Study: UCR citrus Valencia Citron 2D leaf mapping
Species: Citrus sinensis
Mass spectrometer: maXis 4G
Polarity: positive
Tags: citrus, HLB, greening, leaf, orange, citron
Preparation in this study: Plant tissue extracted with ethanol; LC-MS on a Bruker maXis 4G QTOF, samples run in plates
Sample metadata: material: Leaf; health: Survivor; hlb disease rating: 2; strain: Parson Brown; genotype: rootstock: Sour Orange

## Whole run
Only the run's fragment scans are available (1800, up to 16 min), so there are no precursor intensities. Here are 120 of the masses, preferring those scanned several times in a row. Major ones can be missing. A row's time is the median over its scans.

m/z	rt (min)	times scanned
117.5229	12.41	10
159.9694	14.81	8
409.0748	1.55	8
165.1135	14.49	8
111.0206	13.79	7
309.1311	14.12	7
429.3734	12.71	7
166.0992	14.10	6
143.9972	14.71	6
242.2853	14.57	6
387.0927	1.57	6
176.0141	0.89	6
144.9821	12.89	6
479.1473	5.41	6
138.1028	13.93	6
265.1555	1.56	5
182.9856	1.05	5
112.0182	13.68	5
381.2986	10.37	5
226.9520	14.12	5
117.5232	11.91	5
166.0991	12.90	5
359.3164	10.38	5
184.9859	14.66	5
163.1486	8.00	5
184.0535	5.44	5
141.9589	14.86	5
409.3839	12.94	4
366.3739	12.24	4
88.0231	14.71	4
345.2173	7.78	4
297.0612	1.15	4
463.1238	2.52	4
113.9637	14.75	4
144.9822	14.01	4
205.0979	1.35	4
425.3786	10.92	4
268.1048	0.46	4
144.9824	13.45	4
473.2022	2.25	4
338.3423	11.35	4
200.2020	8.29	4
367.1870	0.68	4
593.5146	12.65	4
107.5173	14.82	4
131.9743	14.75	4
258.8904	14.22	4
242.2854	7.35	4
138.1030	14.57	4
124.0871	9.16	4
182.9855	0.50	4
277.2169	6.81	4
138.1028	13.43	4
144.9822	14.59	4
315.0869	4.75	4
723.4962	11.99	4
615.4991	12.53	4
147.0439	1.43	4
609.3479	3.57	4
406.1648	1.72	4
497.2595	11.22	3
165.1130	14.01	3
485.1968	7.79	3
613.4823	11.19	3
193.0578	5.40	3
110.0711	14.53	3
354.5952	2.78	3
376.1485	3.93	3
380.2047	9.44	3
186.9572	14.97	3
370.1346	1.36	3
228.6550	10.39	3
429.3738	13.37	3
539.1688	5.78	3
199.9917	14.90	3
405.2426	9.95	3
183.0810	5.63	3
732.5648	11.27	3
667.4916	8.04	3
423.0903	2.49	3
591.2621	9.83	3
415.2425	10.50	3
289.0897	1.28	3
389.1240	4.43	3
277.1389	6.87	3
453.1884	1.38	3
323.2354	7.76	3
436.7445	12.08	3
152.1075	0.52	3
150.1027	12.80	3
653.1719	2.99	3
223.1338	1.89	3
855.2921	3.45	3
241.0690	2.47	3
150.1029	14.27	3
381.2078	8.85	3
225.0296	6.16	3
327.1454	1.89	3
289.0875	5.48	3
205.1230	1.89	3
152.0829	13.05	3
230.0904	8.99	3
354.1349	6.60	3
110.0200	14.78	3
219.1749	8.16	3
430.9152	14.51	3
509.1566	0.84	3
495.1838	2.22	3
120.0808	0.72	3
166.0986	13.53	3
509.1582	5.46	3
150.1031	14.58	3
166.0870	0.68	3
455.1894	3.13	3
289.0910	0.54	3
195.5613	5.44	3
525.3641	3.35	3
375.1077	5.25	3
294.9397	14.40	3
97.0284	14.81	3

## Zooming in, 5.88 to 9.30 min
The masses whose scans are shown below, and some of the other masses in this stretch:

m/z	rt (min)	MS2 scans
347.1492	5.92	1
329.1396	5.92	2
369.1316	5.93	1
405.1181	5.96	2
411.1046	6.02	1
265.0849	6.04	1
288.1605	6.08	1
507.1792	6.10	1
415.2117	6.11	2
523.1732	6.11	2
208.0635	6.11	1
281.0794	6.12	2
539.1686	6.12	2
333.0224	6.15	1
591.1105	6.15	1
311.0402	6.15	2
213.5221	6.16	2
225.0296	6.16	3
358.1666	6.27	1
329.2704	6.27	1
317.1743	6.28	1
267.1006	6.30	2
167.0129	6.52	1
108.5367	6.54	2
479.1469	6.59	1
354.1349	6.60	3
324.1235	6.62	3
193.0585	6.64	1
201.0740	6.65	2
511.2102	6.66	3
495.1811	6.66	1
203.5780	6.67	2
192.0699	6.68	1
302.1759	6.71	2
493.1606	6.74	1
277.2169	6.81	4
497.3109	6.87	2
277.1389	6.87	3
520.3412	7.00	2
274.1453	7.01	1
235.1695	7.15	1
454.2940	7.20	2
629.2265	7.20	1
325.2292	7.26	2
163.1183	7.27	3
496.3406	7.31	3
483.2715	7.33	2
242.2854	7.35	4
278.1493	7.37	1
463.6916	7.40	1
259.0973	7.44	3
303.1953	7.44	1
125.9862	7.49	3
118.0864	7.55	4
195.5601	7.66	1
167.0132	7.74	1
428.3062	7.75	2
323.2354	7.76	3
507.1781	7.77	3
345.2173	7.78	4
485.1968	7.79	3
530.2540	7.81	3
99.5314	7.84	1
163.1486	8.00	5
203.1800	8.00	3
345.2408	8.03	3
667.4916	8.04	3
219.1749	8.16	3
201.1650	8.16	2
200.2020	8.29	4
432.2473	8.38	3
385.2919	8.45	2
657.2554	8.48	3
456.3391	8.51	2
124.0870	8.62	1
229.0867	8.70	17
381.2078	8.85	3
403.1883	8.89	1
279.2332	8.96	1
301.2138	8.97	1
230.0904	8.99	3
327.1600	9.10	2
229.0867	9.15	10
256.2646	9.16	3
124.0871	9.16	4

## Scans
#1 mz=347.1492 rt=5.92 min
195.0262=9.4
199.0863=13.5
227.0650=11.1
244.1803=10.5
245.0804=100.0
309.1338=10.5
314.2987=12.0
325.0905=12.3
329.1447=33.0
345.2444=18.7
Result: Ion formula probably C19H23O6+. Much of the strong signal is not assigned to this ion.

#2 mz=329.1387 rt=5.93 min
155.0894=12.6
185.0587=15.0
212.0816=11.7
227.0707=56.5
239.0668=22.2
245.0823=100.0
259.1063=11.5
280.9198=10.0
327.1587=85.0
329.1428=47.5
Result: Likely formula C19H20O5 ([M+H]+, ion C19H21O5+).
Candidates for C19H20O5 [M+H]+, with the chance of each: CC#CC#CC(OC(=O)CC(C)C)c1cccc(O)c1C(=O)OC (0.20) | C=C(C)C1OC1c1c(OCC2OC2(C)C)ccc2ccc(=O)oc12 (0.03) | not listed (0.77)

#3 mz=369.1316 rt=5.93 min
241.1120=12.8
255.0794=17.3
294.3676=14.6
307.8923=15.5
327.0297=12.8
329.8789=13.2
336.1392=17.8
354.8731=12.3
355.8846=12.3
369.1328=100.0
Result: Ion formula probably C19H22NaO6+. This scan alone may not settle the call. Much of the strong signal is not assigned to this ion.

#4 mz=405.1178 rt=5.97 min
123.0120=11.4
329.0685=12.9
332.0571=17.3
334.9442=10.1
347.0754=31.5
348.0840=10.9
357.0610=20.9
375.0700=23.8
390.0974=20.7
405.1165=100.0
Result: Likely formula C20H20O9 ([M+H]+, ion C20H21O9+).

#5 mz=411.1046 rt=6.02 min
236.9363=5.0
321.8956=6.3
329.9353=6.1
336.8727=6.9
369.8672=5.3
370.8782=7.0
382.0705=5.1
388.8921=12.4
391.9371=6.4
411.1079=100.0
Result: Ion formula probably C20H20NaO8+. This scan alone may not settle the call.

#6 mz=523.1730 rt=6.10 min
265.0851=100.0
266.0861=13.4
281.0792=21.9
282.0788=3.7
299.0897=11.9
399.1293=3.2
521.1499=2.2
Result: Candidate ion formulas, none certain: C20H31N2O14+, score 0.17.

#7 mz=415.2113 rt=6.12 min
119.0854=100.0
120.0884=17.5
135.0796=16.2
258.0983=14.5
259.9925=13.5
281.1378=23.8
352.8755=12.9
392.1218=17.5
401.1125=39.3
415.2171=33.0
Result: Ion formula probably C24H31O6+.

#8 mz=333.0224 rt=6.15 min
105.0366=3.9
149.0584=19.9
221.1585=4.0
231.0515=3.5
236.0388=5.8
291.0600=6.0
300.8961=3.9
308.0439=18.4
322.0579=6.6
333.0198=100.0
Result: Ion formula probably C14H9ClF2N2NaO2+. This scan alone may not settle the call.

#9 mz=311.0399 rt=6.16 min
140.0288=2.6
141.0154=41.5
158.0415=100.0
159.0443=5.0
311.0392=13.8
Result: Best structure, with high confidence: Diflubenzuron, O=C(NC(=O)c1c(F)cccc1F)Nc1ccc(Cl)cc1 (C14H9ClF2N2O2, [M+H]+).
Candidates for C14H9ClF2N2O2 [M+H]+, with the chance of each: Diflubenzuron, O=C(NC(=O)c1c(F)cccc1F)Nc1ccc(Cl)cc1 (0.93) | not listed (0.07)

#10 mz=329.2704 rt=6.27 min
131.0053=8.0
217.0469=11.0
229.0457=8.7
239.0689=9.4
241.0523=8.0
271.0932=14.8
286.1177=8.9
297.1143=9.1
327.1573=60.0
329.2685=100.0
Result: No confident match or formula.

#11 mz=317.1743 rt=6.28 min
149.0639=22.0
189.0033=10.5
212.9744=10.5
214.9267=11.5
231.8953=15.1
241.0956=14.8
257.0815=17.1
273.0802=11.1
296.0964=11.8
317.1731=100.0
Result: Ion formula probably C17H26NaO4+. This scan alone may not settle the call. Much of the strong signal is not assigned to this ion.

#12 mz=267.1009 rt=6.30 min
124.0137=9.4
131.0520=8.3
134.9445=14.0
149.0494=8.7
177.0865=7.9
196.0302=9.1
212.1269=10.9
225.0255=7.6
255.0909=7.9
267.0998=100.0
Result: Ion formula probably C15H16NaO3+. Another ion of the same compound would help confirm this.

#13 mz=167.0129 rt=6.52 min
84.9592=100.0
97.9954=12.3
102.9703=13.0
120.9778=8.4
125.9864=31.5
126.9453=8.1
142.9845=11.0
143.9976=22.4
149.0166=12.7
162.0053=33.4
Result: Likely inorganic or metal-containing ion.

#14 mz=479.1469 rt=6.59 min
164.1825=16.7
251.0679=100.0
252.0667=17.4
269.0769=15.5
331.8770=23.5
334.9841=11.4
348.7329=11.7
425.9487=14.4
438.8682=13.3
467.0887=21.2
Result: Ion formula probably C28H24NaO6+. This scan alone may not settle the call. Much of the strong signal is not assigned to this ion.

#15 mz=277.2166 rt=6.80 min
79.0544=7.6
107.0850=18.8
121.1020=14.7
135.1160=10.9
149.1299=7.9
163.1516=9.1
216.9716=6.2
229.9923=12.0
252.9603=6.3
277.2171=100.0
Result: Composition C18H29O2+; not identified further.

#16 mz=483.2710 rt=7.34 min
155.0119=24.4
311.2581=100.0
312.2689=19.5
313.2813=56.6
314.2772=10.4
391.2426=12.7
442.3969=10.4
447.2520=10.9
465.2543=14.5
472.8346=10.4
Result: Losses from the precursor: 2 H2O to 447.2520. Composition C22H44O9P+; not identified further. This scan alone may not settle the call.

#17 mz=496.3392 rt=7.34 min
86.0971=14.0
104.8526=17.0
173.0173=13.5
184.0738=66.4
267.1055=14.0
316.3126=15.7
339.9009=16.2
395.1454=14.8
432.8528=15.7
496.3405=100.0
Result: Ion formula probably C24H51NO7P+. Much of the strong signal is not assigned to this ion.

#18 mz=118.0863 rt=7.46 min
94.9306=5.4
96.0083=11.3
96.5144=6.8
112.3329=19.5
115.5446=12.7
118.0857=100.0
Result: Composition C5H12NO2+; not identified further. This scan alone may not settle the call.

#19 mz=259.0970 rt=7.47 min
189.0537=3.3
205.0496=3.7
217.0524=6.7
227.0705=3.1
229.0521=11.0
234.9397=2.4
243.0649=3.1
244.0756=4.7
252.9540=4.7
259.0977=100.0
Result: Losses from the precursor: CH4O to 227.0705. Composition C15H15O4+; not identified further.

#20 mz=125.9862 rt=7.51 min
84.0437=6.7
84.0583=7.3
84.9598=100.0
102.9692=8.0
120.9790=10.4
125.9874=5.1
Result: Reads as calcium adduct ion (CaC3H4NO2+).

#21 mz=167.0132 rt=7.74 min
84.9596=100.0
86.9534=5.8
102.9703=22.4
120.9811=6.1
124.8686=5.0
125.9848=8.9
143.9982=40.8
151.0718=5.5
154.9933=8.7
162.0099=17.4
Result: Likely inorganic or metal-containing ion.

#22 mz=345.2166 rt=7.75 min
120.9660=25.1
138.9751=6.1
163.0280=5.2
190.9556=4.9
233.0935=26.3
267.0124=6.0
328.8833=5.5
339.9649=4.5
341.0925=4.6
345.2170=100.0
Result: Ion formula probably C16H35NaO4P+.

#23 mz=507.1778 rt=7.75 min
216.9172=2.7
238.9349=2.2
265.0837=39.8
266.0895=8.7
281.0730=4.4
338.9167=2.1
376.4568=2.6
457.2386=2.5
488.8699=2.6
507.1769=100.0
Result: Ion formula probably C30H28NaO6+. This scan alone may not settle the call.

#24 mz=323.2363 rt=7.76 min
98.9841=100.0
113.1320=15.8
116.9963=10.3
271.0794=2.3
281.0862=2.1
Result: [M+H]+ of C16H35O4P; best candidate, uncertain: Bis(2-ethylhexyl) phosphate, CCCCC(CC)COP(=O)(O)OCC(CC)CCCC. Likely class: Organic phosphoric acids and derivatives.
Candidates for C16H35O4P [M+H]+, with the chance of each: Bis(2-ethylhexyl) phosphate, CCCCC(CC)COP(=O)(O)OCC(CC)CCCC (0.62) | not listed (0.38)

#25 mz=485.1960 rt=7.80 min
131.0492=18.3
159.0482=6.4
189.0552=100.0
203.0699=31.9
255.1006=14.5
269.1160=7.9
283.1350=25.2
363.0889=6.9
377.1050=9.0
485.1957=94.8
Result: Likely formula C30H28O6 ([M+H]+, ion C30H29O6+). Likely class: Coumarins and derivatives.
Candidates for C30H28O6 [M+H]+, with the chance of each: Thamnosin, COc1cc2oc(=O)ccc2cc1C=CC1(C)CCC(C)=CC1c1cc2ccc(=O)oc2cc1OC (0.07) | C=C(C)C1C(c2c(OC)ccc3ccc(=O)oc23)C=C(C)CC1c1c(OC)ccc2ccc(=O)oc12 (0.04) | COc1ccc2ccc(=O)oc2c1C=CC1(C)CCC(C)=CC1c1c(OC)ccc2ccc(=O)oc12 (0.04) | not listed (0.85)

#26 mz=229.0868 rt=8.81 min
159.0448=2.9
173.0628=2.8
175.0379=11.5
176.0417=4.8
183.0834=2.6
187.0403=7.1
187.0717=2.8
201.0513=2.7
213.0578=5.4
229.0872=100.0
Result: Losses from the precursor: C3H6 to 187.0403. Composition C14H13O3+; not identified further.

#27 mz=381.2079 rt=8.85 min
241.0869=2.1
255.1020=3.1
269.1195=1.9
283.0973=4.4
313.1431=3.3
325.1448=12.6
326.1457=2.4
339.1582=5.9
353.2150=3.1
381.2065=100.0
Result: Losses from the precursor: CO to 353.2150, C3H6 to 339.1582, C4H8 to 325.1448, C5H8 to 313.1431. [M+H]+ of C24H28O4; a weak lead is Clausarin, C=CC(C)(C)c1cc2c(O)c3c(c(C(C)(C)C=C)c2oc1=O)OC(C)(C)C=C3 or something close to it.
Candidates for C24H28O4 [M+H]+, with the chance of each: Clausarin, C=CC(C)(C)c1cc2c(O)c3c(c(C(C)(C)C=C)c2oc1=O)OC(C)(C)C=C3 (0.16) | not listed (0.84)

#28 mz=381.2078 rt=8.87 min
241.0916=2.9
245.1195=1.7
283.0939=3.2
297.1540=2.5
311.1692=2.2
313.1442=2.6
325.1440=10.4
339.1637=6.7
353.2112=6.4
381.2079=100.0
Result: Losses from the precursor: CO to 353.2112, C4H8 to 325.1440, C5H8 to 313.1442. Likely Clausarin, C=CC(C)(C)c1cc2c(O)c3c(c(C(C)(C)C=C)c2oc1=O)OC(C)(C)C=C3 or a close isomer (C24H28O4, [M+H]+).

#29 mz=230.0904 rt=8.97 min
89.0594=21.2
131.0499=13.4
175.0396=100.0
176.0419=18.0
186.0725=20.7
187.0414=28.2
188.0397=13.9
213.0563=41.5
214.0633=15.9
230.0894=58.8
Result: Ion formula probably C14H13O3+. What was isolated is the M+1 isotope of that ion.

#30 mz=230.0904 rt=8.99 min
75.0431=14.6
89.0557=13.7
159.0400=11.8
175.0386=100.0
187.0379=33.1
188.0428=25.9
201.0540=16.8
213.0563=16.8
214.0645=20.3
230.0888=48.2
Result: Losses from the precursor: C3H6 to 188.0428. Ion formula probably C14H13O3+. What was isolated is the M+1 isotope of that ion.

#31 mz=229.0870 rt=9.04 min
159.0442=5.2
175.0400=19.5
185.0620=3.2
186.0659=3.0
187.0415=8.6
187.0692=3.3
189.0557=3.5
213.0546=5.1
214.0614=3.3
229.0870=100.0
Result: Likely formula C14H12O3 ([M+H]+, ion C14H13O3+). Likely class: Coumarins and derivatives. This scan alone may not settle the call.
Candidates for C14H12O3 [M+H]+, with the chance of each: Seselin, CC1(C)C=Cc2c(ccc3ccc(=O)oc23)O1 (0.08) | angenomalin, C=C(C)C1Cc2c(ccc3ccc(=O)oc23)O1 (0.07) | not listed (0.85)

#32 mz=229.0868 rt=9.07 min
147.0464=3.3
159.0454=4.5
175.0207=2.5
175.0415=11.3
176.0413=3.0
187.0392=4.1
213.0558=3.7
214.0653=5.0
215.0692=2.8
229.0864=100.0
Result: Losses from the precursor: C3H6 to 187.0392. Composition C14H13O3+; not identified further.

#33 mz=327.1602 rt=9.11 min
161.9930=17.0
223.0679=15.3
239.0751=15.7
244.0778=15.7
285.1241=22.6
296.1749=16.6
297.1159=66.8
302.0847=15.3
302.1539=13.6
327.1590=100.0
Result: Composition C20H23O4+; not identified further. This scan alone may not settle the call. Much of the strong signal is not assigned to this ion.

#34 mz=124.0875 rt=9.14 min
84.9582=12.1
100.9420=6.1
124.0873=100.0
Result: Ion formula probably C6H10N3+. This scan alone may not settle the call.

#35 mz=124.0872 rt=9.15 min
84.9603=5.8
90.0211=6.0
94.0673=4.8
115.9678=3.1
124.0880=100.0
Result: Ion formula probably C6H10N3+. This scan alone may not settle the call.

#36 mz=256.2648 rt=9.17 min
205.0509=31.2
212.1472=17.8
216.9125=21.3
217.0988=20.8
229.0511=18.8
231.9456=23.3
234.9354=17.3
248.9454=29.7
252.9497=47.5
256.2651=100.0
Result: Ion formula probably C16H34NO+. This scan alone may not settle the call. Much of the strong signal is not assigned to this ion.

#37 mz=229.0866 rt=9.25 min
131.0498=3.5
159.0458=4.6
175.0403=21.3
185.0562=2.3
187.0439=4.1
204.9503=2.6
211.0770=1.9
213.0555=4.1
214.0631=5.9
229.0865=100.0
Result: Likely formula C14H12O3 ([M+H]+, ion C14H13O3+). This scan alone may not settle the call.
Candidates for C14H12O3 [M+H]+, with the chance of each: Seselin, CC1(C)C=Cc2c(ccc3ccc(=O)oc23)O1 (0.08) | angenomalin, C=C(C)C1Cc2c(ccc3ccc(=O)oc23)O1 (0.07) | not listed (0.85)

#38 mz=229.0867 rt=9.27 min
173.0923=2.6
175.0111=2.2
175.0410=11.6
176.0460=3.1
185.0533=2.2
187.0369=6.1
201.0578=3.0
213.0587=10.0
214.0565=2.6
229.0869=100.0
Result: Ion formula probably C14H13O3+.

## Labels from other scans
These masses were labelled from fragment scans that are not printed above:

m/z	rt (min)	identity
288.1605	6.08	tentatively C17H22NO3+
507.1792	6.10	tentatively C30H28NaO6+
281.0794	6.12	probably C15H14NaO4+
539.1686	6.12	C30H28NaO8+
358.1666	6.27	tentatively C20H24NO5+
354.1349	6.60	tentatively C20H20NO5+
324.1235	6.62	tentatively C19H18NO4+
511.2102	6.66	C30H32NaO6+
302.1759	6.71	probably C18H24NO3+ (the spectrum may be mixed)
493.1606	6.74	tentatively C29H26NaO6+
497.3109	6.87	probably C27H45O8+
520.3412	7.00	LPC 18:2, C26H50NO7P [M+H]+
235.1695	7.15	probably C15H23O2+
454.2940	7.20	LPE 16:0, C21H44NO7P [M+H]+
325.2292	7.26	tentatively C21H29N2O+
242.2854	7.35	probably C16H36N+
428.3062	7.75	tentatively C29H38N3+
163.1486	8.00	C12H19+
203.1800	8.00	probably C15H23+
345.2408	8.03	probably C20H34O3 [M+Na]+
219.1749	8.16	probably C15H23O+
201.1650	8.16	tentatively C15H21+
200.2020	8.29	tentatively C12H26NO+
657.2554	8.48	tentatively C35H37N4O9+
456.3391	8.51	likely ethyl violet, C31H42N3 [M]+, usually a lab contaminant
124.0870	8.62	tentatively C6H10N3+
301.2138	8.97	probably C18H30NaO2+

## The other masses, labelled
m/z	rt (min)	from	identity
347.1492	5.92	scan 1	tentatively C19H23O6+ (the spectrum may be mixed)
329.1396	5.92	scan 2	probably C19H20O5 [M+H]+
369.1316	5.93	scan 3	tentatively C19H22NaO6+ (the spectrum may be mixed)
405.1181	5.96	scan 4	probably C20H20O9 [M+H]+
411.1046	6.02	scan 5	tentatively C20H20NaO8+
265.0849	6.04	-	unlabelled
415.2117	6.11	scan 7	tentatively C24H31O6+
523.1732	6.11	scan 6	unlabelled
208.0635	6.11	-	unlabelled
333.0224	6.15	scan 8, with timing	probably [M+Na]+ of the molecule that gives 311.0402 (Diflubenzuron)
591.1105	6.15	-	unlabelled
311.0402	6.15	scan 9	Diflubenzuron, C14H9ClF2N2O2 [M+H]+
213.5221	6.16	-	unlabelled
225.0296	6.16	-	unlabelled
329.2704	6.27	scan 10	unlabelled
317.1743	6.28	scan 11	tentatively C17H26NaO4+ (the spectrum may be mixed)
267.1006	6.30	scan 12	tentatively C15H16NaO3+
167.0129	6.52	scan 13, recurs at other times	probably an inorganic or metal-containing ion (perhaps background, or a peak's tail)
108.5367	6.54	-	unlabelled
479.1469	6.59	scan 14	tentatively C28H24NaO6+ (the spectrum may be mixed)
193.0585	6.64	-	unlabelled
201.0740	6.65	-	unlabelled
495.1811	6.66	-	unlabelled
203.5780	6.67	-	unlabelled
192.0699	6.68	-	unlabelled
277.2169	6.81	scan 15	probably C18H29O2+
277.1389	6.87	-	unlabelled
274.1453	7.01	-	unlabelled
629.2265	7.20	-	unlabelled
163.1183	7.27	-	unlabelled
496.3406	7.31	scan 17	tentatively C24H51NO7P+ (the spectrum may be mixed)
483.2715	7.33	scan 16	probably C22H44O9P+
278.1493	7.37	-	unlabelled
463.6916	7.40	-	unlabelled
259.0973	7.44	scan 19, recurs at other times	probably C15H15O4+ (perhaps background, or a peak's tail)
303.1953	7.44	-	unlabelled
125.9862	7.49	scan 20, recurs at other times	probably a calcium adduct ion (perhaps background, or a peak's tail)
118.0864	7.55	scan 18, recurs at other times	probably C5H12NO2+ (perhaps background, or a peak's tail)
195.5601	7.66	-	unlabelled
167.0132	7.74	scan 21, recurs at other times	probably an inorganic or metal-containing ion (perhaps background, or a peak's tail)
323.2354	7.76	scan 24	tentatively Bis(2-ethylhexyl) phosphate, C16H35O4P [M+H]+, usually a lab contaminant
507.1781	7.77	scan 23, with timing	probably [M+Na]+ of the molecule that gives 485.1968 (C30H28O6)
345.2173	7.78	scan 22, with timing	probably [M+Na]+ of the molecule that gives 323.2354 (tentatively Bis(2-ethylhexyl) phosphate), usually a lab contaminant
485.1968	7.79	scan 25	probably C30H28O6 [M+H]+
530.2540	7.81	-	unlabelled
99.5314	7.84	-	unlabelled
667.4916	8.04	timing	probably [2M+Na]+ of the molecule that gives 345.2408 (C20H34O3)
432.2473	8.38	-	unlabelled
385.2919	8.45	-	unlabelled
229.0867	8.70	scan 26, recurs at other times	probably C14H13O3+ (perhaps background, or a peak's tail)
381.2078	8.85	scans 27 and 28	likely Clausarin or an isomer, C24H28O4 [M+H]+
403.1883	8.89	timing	probably [M+Na]+ of the molecule that gives 381.2078 (likely Clausarin or an isomer)
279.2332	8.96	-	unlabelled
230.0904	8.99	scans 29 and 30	perhaps an isotope peak of C14H13O3+
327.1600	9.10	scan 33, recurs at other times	probably C20H23O4+ (the spectrum may be mixed) (perhaps background, or a peak's tail)
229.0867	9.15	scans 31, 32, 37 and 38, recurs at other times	probably C14H12O3 [M+H]+ (perhaps background, or a peak's tail)
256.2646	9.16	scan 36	tentatively C16H34NO+ (the spectrum may be mixed)
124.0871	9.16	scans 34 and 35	tentatively C6H10N3+

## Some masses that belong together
- At 6.15 min, 2 masses probably come from one molecule, Diflubenzuron (C14H9ClF2N2O2): 311.0402 [M+H]+ and 333.0224 [M+Na]+.
- At 7.76 min, 2 masses probably come from one molecule, tentatively Bis(2-ethylhexyl) phosphate (C16H35O4P), usually a lab contaminant: 323.2354 [M+H]+ and 345.2173 [M+Na]+.
- At 7.79 min, 2 masses probably come from one molecule, C30H28O6: 485.1968 [M+H]+ and 507.1781 [M+Na]+.
- At 8.03 min, 2 masses probably come from one molecule, C20H34O3: 345.2408 [M+Na]+ and 667.4916 [2M+Na]+.
- At 8.85 min, 2 masses probably come from one molecule, likely Clausarin or an isomer (C24H28O4): 381.2078 [M+H]+ and 403.1883 [M+Na]+.